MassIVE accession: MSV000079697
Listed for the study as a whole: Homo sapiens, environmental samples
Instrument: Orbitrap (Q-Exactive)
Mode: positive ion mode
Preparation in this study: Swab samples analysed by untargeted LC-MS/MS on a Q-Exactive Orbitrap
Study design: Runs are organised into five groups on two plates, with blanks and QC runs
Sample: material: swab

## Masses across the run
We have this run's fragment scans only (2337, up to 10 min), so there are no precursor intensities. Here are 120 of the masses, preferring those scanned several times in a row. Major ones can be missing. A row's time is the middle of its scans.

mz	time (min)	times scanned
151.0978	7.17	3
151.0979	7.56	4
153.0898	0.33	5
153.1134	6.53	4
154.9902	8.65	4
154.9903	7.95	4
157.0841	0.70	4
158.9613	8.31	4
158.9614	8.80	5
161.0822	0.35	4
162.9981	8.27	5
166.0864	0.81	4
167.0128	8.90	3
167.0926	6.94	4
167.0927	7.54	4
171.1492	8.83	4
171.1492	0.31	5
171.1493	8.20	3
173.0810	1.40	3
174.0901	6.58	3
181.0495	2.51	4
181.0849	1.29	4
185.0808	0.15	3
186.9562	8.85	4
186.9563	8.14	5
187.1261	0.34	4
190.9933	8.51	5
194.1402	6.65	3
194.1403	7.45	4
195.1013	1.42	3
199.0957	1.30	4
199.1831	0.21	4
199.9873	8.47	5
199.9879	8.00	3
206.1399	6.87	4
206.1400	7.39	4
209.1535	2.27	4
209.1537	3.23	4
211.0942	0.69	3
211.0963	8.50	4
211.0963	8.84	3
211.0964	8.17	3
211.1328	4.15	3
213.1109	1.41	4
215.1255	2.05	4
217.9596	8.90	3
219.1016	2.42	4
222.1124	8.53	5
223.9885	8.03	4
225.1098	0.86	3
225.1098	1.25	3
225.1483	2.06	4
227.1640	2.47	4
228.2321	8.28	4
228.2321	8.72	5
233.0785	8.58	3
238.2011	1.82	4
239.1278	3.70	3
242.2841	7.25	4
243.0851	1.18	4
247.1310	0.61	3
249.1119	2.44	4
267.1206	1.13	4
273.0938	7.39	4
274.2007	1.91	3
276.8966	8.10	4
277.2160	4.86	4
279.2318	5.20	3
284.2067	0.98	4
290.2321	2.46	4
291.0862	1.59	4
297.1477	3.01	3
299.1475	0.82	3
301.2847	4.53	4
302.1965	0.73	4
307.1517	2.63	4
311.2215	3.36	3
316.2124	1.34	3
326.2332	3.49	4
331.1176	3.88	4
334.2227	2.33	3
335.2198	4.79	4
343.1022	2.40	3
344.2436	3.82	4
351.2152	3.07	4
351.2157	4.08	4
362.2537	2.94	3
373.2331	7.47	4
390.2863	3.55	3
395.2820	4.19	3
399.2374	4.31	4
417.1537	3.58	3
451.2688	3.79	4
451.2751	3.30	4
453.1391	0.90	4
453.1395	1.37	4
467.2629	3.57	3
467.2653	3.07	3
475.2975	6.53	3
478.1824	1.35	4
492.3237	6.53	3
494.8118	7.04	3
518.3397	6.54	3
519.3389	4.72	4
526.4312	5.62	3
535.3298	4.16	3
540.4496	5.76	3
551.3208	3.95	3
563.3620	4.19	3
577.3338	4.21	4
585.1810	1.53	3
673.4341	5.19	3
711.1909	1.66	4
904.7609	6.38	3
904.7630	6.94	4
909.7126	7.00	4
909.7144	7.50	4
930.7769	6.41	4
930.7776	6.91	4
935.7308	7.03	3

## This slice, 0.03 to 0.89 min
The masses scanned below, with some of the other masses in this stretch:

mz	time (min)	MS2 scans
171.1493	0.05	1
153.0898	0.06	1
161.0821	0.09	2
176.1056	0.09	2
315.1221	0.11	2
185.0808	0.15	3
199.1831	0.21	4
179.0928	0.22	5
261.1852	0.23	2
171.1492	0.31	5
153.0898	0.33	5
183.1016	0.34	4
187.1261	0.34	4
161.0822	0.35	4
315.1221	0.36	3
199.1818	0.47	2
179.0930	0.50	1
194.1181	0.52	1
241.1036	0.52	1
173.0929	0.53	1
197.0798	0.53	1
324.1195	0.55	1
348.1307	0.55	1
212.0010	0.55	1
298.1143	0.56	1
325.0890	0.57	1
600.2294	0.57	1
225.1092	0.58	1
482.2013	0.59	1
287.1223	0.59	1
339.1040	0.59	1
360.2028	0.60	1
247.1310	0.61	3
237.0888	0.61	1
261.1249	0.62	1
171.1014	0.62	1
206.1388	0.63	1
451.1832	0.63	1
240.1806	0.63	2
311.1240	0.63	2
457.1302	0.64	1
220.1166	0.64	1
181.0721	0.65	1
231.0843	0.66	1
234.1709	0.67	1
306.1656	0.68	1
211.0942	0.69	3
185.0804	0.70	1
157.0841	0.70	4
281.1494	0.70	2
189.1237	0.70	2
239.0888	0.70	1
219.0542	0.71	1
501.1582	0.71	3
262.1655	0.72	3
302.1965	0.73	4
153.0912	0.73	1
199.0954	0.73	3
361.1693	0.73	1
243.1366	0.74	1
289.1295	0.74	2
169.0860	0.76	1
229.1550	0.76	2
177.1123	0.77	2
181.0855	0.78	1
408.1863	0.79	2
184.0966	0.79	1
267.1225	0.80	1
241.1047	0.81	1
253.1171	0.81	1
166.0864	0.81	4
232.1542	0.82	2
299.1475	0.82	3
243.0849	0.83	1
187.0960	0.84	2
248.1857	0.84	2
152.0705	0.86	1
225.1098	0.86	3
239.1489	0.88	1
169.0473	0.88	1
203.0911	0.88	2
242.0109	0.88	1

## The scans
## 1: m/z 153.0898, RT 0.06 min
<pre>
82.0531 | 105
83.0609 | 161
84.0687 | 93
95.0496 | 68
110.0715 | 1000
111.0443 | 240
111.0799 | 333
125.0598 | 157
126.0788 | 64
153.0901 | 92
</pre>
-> Likely formula C9H12O2 ([M+H]+, ion C9H13O2+).

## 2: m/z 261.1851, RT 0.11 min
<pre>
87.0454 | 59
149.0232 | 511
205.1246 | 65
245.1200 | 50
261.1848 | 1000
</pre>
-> Best ion formula, uncertain: C17H25O2+. This scan alone may not settle the call.

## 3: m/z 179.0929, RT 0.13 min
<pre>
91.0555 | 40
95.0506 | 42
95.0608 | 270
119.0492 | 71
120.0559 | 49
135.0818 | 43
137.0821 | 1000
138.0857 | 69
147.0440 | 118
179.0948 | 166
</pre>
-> Best ion formula, uncertain: C8H11N4O+. This scan alone may not settle the call.
Assigned peaks: 179.0948 C8H11N4O+ precursor; 137.0821 C6H9N4+; 120.0559 C6H6N3+; 95.0608 C5H7N2+

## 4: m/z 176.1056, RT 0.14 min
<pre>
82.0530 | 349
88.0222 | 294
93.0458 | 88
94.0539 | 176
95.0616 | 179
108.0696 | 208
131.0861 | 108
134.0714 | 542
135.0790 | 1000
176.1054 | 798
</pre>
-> Small ions: 134.0714 C7H8N3+, 131.0861 C10H11+.

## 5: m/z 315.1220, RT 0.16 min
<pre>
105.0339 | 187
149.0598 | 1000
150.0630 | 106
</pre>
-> Likely Diethylene glycol dibenzoate, O=C(OCCOCCOC(=O)c1ccccc1)c1ccccc1 or a close isomer (C18H18O5, [M+H]+).
Assigned peaks: 149.0598 C9H9O2+; 105.0339 C7H5O+
Ranked candidates for C18H18O5 [M+H]+: Diethylene glycol dibenzoate, O=C(OCCOCCOC(=O)c1ccccc1)c1ccccc1: 42%; something else: 58%

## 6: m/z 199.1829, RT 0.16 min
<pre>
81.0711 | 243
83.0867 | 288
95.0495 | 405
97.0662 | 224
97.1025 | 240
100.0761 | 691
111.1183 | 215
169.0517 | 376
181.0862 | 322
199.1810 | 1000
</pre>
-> Small ions: 100.0761 C5H10NO+.

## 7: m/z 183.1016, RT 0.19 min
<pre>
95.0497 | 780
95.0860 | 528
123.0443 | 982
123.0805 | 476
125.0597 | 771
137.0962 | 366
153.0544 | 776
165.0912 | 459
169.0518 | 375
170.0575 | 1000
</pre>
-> Likely formula C10H14O3 ([M+H]+, ion C10H15O3+).
Assigned peaks: 165.0912 C10H13O2+; 153.0544 C8H9O3+; 137.0962 C9H13O+; 125.0597 C7H9O2+; 123.0443 C7H7O2+; 95.0860 C7H11+; 95.0497 C6H7O+

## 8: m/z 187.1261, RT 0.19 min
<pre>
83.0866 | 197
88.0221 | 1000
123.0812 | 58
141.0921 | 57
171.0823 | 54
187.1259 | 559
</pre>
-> Tentatively 3-cyclohexyl-1,1-dimethylthiourea, CN(C)C(=S)NC1CCCCC1 (C9H18N2S, [M+H]+).
Assigned peaks: 187.1259 C9H19N2S+ precursor; 88.0221 C3H6NS+; 83.0866 C6H11+
Ranked candidates for C9H18N2S [M+H]+: 3-cyclohexyl-1,1-dimethylthiourea, CN(C)C(=S)NC1CCCCC1: 65%; something else: 35%

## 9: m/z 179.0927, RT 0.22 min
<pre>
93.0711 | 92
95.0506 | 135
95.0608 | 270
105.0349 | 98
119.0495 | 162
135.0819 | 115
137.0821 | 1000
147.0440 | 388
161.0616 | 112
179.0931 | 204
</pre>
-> Best ion formula, uncertain: C8H11N4O+. This scan alone may not settle the call.
Assigned peaks: 179.0931 C8H11N4O+ precursor; 137.0821 C6H9N4+; 95.0608 C5H7N2+

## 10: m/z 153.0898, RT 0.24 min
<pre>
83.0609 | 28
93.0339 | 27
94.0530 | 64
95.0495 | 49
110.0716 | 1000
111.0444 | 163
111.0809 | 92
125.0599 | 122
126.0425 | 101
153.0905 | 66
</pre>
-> Likely formula C9H12O2 ([M+H]+, ion C9H13O2+).

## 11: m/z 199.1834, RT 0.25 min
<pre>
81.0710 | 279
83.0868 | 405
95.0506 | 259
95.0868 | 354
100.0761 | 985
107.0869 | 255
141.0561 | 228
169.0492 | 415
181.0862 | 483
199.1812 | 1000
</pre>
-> Not annotated.

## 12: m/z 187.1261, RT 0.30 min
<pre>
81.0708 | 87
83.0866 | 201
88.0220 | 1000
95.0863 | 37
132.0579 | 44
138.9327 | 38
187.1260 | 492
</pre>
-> Tentatively 3-cyclohexyl-1,1-dimethylthiourea, CN(C)C(=S)NC1CCCCC1 (C9H18N2S, [M+H]+).
Assigned peaks: 187.1260 C9H19N2S+ precursor; 88.0220 C3H6NS+; 83.0866 C6H11+; 81.0708 C6H9+
Ranked candidates for C9H18N2S [M+H]+: 3-cyclohexyl-1,1-dimethylthiourea, CN(C)C(=S)NC1CCCCC1: 65%; something else: 35%

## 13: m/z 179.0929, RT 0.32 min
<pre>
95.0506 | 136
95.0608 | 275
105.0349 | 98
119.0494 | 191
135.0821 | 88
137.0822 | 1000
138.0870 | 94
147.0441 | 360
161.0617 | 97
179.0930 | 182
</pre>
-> Best ion formula, uncertain: C8H11N4O+. This scan alone may not settle the call.
Assigned peaks: 179.0930 C8H11N4O+ precursor; 137.0822 C6H9N4+; 95.0608 C5H7N2+

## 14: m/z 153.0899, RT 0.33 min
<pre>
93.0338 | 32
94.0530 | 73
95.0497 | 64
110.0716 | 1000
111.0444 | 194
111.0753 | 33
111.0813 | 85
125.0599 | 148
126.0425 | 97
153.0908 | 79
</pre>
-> Likely formula C9H12O2 ([M+H]+, ion C9H13O2+).

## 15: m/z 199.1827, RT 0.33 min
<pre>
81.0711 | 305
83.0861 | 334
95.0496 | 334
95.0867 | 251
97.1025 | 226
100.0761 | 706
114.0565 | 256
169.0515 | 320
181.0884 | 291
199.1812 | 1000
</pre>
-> Small ions: 100.0761 C5H10NO+, 83.0861 C6H11+.

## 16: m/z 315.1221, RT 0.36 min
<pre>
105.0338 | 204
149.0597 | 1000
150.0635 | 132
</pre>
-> Likely Diethylene glycol dibenzoate, O=C(OCCOCCOC(=O)c1ccccc1)c1ccccc1 or a close isomer (C18H18O5, [M+H]+).
Assigned peaks: 149.0597 C9H9O2+; 105.0338 C7H5O+
Ranked candidates for C18H18O5 [M+H]+: Diethylene glycol dibenzoate, O=C(OCCOCCOC(=O)c1ccccc1)c1ccccc1: 42%; something else: 58%

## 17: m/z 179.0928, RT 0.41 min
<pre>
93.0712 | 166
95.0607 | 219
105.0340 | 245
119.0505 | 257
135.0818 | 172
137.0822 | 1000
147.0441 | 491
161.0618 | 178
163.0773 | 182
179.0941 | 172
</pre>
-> Best ion formula, uncertain: C8H11N4O+. This scan alone may not settle the call.

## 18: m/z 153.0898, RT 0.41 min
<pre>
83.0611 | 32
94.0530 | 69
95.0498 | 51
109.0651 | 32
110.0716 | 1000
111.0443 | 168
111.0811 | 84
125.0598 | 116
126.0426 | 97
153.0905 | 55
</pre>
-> Likely formula C9H12O2 ([M+H]+, ion C9H13O2+).

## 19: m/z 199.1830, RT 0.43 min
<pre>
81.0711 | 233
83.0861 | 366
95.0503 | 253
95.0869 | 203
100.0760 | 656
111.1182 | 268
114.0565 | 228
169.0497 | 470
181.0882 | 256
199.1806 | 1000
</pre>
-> Small ions: 83.0861 C6H11+.

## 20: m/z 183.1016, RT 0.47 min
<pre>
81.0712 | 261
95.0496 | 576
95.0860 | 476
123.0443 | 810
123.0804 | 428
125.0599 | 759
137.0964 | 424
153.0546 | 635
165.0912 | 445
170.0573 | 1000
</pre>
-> Likely formula C10H14O3 ([M+H]+, ion C10H15O3+).
Assigned peaks: 165.0912 C10H13O2+; 153.0546 C8H9O3+; 137.0964 C9H13O+; 125.0599 C7H9O2+; 123.0443 C7H7O2+; 95.0860 C7H11+; 95.0496 C6H7O+

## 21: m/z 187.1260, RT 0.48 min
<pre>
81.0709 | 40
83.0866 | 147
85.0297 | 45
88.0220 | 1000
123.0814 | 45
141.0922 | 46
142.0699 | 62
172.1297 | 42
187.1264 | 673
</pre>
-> Tentatively 3-cyclohexyl-1,1-dimethylthiourea, CN(C)C(=S)NC1CCCCC1 (C9H18N2S, [M+H]+).
Assigned peaks: 187.1264 C9H19N2S+ precursor; 88.0220 C3H6NS+; 83.0866 C6H11+; 81.0709 C6H9+
Ranked candidates for C9H18N2S [M+H]+: 3-cyclohexyl-1,1-dimethylthiourea, CN(C)C(=S)NC1CCCCC1: 64%; something else: 36%

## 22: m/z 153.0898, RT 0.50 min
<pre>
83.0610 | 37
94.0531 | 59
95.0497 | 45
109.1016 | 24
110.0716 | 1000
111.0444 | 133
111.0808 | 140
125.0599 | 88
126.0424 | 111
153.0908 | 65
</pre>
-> Likely formula C9H12O2 ([M+H]+, ion C9H13O2+).

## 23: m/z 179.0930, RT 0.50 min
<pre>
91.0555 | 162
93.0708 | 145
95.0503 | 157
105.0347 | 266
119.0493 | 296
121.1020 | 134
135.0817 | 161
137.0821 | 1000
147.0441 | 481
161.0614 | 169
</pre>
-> Best ion formula, uncertain: C8H11N4O+. This scan alone may not settle the call.

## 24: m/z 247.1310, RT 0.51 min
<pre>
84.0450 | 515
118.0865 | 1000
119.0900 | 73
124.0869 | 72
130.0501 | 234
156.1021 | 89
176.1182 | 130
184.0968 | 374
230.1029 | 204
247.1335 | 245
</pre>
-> Best ion formula, uncertain: C13H20NaO3+. Another ion of the same compound would help confirm this. Much of the strong signal is not assigned to this ion.

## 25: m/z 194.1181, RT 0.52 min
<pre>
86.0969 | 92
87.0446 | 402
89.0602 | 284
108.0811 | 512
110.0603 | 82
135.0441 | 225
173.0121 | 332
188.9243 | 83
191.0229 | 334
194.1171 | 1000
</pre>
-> Likely formula C11H15NO2 ([M+H]+, ion C11H16NO2+). This scan alone may not settle the call.
Assigned peaks: 194.1171 C11H16NO2+ precursor; 135.0441 C8H7O2+; 110.0603 C6H8NO+; 108.0811 C7H10N+; 87.0446 C4H7O2+; 86.0969 C5H12N+

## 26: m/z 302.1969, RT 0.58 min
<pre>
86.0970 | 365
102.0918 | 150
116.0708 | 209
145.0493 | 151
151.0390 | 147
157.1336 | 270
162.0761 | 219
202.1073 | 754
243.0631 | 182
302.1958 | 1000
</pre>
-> Tentatively CC1(C)CC(OC(=O)CCC(=O)O)CC(C)(C)N1CCO (C15H27NO5, [M+H]+). This scan alone may not settle the call.
Assigned peaks: 302.1958 C15H28NO5+ precursor; 202.1073 C9H16NO4+; 162.0761 C6H12NO4+; 151.0390 C8H7O3+; 145.0493 C6H9O4+; 116.0708 C5H10NO2+; 102.0918 C5H12NO+; 86.0970 C5H12N+
Ranked candidates for C15H27NO5 [M+H]+: CC1(C)CC(OC(=O)CCC(=O)O)CC(C)(C)N1CCO: 62%; something else: 38%

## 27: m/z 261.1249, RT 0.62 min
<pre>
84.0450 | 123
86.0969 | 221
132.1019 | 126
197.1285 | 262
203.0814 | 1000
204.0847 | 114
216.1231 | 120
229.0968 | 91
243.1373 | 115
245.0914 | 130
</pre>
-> Small ions: 132.1019 C6H14NO2+, 86.0969 C5H12N+, 84.0450 C4H6NO+.

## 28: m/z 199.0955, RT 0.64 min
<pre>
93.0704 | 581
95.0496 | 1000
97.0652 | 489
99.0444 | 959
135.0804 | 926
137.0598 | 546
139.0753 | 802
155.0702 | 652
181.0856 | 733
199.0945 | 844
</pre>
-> Precursor loses H2O to 181.0856, C2H4O2 to 139.0753. Small ions: 99.0444 C5H7O2+, 97.0652 C6H9O+, 95.0496 C6H7O+, 93.0704 C7H9+.

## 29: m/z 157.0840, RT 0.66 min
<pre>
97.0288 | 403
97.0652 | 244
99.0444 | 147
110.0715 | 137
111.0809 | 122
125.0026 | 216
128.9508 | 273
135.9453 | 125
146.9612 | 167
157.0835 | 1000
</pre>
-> Best ion formula, uncertain: C6H14NaO3+. The call may need more than this one scan.

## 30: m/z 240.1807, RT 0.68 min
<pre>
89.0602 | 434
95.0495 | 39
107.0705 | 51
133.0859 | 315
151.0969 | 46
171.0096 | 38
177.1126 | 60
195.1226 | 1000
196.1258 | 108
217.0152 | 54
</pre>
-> Likely 3,6,9,12-Tetraoxatetradecan-1-ol, CCOCCOCCOCCOCCO (C10H22O5, [M+NH4]+). Class: Organooxygen compounds.
Assigned peaks: 195.1226 C8H19O5+; 177.1126 C8H17O4+; 151.0969 C6H15O4+ (piece *OCCOCCOCCO); 107.0705 C4H11O3+ (piece *OCCOCCO); 89.0602 C4H9O2+
Ranked candidates for C10H22O5 [M+NH4]+: 3,6,9,12-Tetraoxatetradecan-1-ol, CCOCCOCCOCCOCCO: 71%; something else: 29%

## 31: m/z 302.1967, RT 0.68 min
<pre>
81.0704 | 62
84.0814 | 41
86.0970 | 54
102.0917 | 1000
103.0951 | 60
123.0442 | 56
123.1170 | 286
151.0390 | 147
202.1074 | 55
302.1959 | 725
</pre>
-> Tentatively CC1(C)CC(OC(=O)CCC(=O)O)CC(C)(C)N1CCO (C15H27NO5, [M+H]+).
Assigned peaks: 302.1959 C15H28NO5+ precursor; 202.1074 C9H16NO4+; 151.0390 C8H7O3+; 123.1170 C9H15+; 123.0442 C7H7O2+; 102.0917 C5H12NO+; 86.0970 C5H12N+; 84.0814 C5H10N+; 81.0704 C6H9+
Ranked candidates for C15H27NO5 [M+H]+: CC1(C)CC(OC(=O)CCC(=O)O)CC(C)(C)N1CCO: 63%; CC1(C)CC(O)CC(C)(C)N1CCOC(=O)CCC(=O)O: 5%; CCON1C(C)(C)CC(OC(=O)CCC(=O)O)CC1(C)C: 4%; CC(O)N1C(C)(C)CC(OC(=O)CCC(=O)O)CC1(C)C: 3%; something else: 25%

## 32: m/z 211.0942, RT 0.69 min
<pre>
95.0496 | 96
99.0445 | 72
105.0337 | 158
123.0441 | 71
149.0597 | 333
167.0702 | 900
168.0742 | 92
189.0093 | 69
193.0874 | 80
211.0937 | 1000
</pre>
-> Best ion formula, uncertain: C9H16NaO4+. This scan alone may not settle the call.

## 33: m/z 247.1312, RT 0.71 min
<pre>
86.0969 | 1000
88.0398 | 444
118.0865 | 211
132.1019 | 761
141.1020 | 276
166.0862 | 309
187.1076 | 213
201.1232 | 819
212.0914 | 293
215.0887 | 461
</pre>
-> Small ions: 88.0398 C3H6NO2+, 86.0969 C5H12N+.

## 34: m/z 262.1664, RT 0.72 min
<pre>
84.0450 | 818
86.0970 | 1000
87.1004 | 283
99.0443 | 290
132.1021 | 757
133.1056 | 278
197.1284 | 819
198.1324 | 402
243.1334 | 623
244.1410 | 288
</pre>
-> Small ions: 132.1021 C6H14NO2+, 99.0443 C5H7O2+, 86.0970 C5H12N+, 84.0450 C4H6NO+.

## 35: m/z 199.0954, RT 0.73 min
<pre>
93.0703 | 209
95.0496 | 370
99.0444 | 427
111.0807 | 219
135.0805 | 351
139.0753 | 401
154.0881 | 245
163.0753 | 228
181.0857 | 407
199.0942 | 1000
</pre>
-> Precursor loses H2O to 181.0857, 2 H2O to 163.0753, C2H4O2 to 139.0753. Small ions: 111.0807 C7H11O+, 99.0444 C5H7O2+, 95.0496 C6H7O+, 93.0703 C7H9+.

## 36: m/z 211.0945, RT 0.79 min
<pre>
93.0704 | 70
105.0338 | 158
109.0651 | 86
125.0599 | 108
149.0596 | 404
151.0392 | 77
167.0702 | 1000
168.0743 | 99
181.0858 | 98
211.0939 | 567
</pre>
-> Best ion formula, uncertain: C9H16NaO4+. This scan alone may not settle the call.

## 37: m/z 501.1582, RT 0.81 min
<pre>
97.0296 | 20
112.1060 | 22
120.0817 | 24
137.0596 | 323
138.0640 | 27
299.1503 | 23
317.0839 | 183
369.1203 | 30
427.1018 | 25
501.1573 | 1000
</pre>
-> [M+Na]+ of C20H30O13; a weak lead is Kelampayoside A, COc1cc(OC2OC(COC3OCC(O)(CO)C3O)C(O)C(O)C2O)cc(OC)c1OC or something close to it.
Assigned peaks: 501.1573 C20H30NaO13+ precursor; 317.0839 C11H18NaO9+; 299.1503 C15H23O6+; 137.0596 C8H9O2+
Ranked candidates for C20H30O13 [M+Na]+: Kelampayoside A, COc1cc(OC2OC(COC3OCC(O)(CO)C3O)C(O)C(O)C2O)cc(OC)c1OC: 10%; COc1cc(OC2OC(COC3OCC(O)C(O)C3O)C(O)C(O)C2O)cc(OC)c1OC: 5%; something else: 85%

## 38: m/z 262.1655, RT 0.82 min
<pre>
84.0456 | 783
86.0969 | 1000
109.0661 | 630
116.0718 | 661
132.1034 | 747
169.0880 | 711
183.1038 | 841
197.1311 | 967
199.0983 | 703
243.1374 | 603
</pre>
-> Best ion formula, uncertain: C12H24NO5+. This scan alone may not settle the call.

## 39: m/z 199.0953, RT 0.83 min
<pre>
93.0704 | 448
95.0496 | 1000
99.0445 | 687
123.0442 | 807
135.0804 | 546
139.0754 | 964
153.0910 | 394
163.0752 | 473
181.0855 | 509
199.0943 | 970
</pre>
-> Precursor loses H2O to 181.0855, 2 H2O to 163.0752, CH2O2 to 153.0910, C2H4O2 to 139.0754. Small ions: 123.0442 C7H7O2+, 99.0445 C5H7O2+, 95.0496 C6H7O+, 93.0704 C7H9+.

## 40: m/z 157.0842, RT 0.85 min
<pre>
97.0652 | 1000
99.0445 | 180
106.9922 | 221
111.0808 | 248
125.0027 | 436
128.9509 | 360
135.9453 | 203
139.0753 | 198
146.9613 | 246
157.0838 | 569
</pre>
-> Best ion formula, uncertain: C6H14NaO3+. The call may need more than this one scan.

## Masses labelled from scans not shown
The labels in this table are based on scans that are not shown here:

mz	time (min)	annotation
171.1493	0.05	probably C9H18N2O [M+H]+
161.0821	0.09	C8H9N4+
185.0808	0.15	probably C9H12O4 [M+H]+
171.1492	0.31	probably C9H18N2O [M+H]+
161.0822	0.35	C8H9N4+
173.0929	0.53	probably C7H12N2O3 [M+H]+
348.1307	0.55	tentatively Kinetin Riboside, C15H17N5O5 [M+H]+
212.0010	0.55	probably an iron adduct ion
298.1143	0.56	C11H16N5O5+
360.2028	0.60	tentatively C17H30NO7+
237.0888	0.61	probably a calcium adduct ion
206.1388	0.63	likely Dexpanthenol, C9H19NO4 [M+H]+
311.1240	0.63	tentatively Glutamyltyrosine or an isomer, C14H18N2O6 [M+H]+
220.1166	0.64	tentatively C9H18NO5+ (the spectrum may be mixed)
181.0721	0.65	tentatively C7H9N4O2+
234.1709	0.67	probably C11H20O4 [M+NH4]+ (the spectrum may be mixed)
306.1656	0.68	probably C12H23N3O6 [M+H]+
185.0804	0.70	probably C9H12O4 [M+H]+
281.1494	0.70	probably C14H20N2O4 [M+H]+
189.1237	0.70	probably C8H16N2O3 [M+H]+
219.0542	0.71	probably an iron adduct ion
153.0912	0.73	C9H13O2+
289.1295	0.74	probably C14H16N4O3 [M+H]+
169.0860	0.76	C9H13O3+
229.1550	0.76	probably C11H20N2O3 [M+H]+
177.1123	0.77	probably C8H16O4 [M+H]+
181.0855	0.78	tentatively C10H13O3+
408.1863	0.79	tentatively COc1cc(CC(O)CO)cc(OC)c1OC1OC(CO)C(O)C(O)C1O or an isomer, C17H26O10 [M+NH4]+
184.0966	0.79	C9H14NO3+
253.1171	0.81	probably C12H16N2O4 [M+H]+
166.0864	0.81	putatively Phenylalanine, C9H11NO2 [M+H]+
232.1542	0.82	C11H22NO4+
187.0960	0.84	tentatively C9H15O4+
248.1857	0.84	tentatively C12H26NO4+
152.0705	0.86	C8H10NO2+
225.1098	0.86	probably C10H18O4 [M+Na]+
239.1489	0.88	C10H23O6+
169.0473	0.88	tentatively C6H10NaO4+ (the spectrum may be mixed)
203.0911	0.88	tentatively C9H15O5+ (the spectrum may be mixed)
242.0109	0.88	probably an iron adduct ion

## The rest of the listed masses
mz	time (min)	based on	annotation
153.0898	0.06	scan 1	probably C9H12O2 [M+H]+
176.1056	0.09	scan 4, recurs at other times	unassigned (perhaps background, or a peak's tail)
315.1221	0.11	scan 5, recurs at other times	likely Diethylene glycol dibenzoate or an isomer, C18H18O5 [M+H]+, usually a lab contaminant (perhaps background, or a peak's tail)
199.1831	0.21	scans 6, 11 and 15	unassigned
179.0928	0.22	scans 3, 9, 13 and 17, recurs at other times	tentatively C8H11N4O+ (perhaps background, or a peak's tail)
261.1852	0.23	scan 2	tentatively C17H25O2+
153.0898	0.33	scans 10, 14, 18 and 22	probably C9H12O2 [M+H]+
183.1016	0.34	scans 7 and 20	probably C10H14O3 [M+H]+
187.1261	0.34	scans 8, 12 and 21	tentatively 3-cyclohexyl-1,1-dimethylthiourea, C9H18N2S [M+H]+
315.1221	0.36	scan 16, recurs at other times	likely Diethylene glycol dibenzoate or an isomer, C18H18O5 [M+H]+, usually a lab contaminant (perhaps background, or a peak's tail)
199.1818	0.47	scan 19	unassigned
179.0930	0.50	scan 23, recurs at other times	tentatively C8H11N4O+ (perhaps background, or a peak's tail)
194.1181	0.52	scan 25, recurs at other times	probably C11H15NO2 [M+H]+ (perhaps background, or a peak's tail)
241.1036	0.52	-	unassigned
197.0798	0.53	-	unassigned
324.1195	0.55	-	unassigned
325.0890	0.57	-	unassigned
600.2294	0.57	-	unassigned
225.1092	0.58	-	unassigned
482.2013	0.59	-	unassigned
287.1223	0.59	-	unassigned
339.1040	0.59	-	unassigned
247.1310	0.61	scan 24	tentatively C13H20NaO3+ (the spectrum may be mixed)
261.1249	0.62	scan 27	unassigned
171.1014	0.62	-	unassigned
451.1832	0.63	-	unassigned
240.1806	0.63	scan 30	likely 3,6,9,12-Tetraoxatetradecan-1-ol, C10H22O5 [M+NH4]+, usually a lab contaminant
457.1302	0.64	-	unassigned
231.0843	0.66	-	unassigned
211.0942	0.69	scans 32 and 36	tentatively C9H16NaO4+
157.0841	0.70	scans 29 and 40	tentatively C6H14NaO3+
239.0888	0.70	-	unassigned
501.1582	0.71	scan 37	tentatively Kelampayoside A or an isomer, C20H30O13 [M+Na]+
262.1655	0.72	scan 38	tentatively C12H24NO5+
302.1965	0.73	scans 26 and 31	tentatively CC1(C)CC(OC(=O)CCC(=O)O)CC(C)(C)N1CCO, C15H27NO5 [M+H]+, usually a lab contaminant
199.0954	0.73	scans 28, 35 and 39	unassigned
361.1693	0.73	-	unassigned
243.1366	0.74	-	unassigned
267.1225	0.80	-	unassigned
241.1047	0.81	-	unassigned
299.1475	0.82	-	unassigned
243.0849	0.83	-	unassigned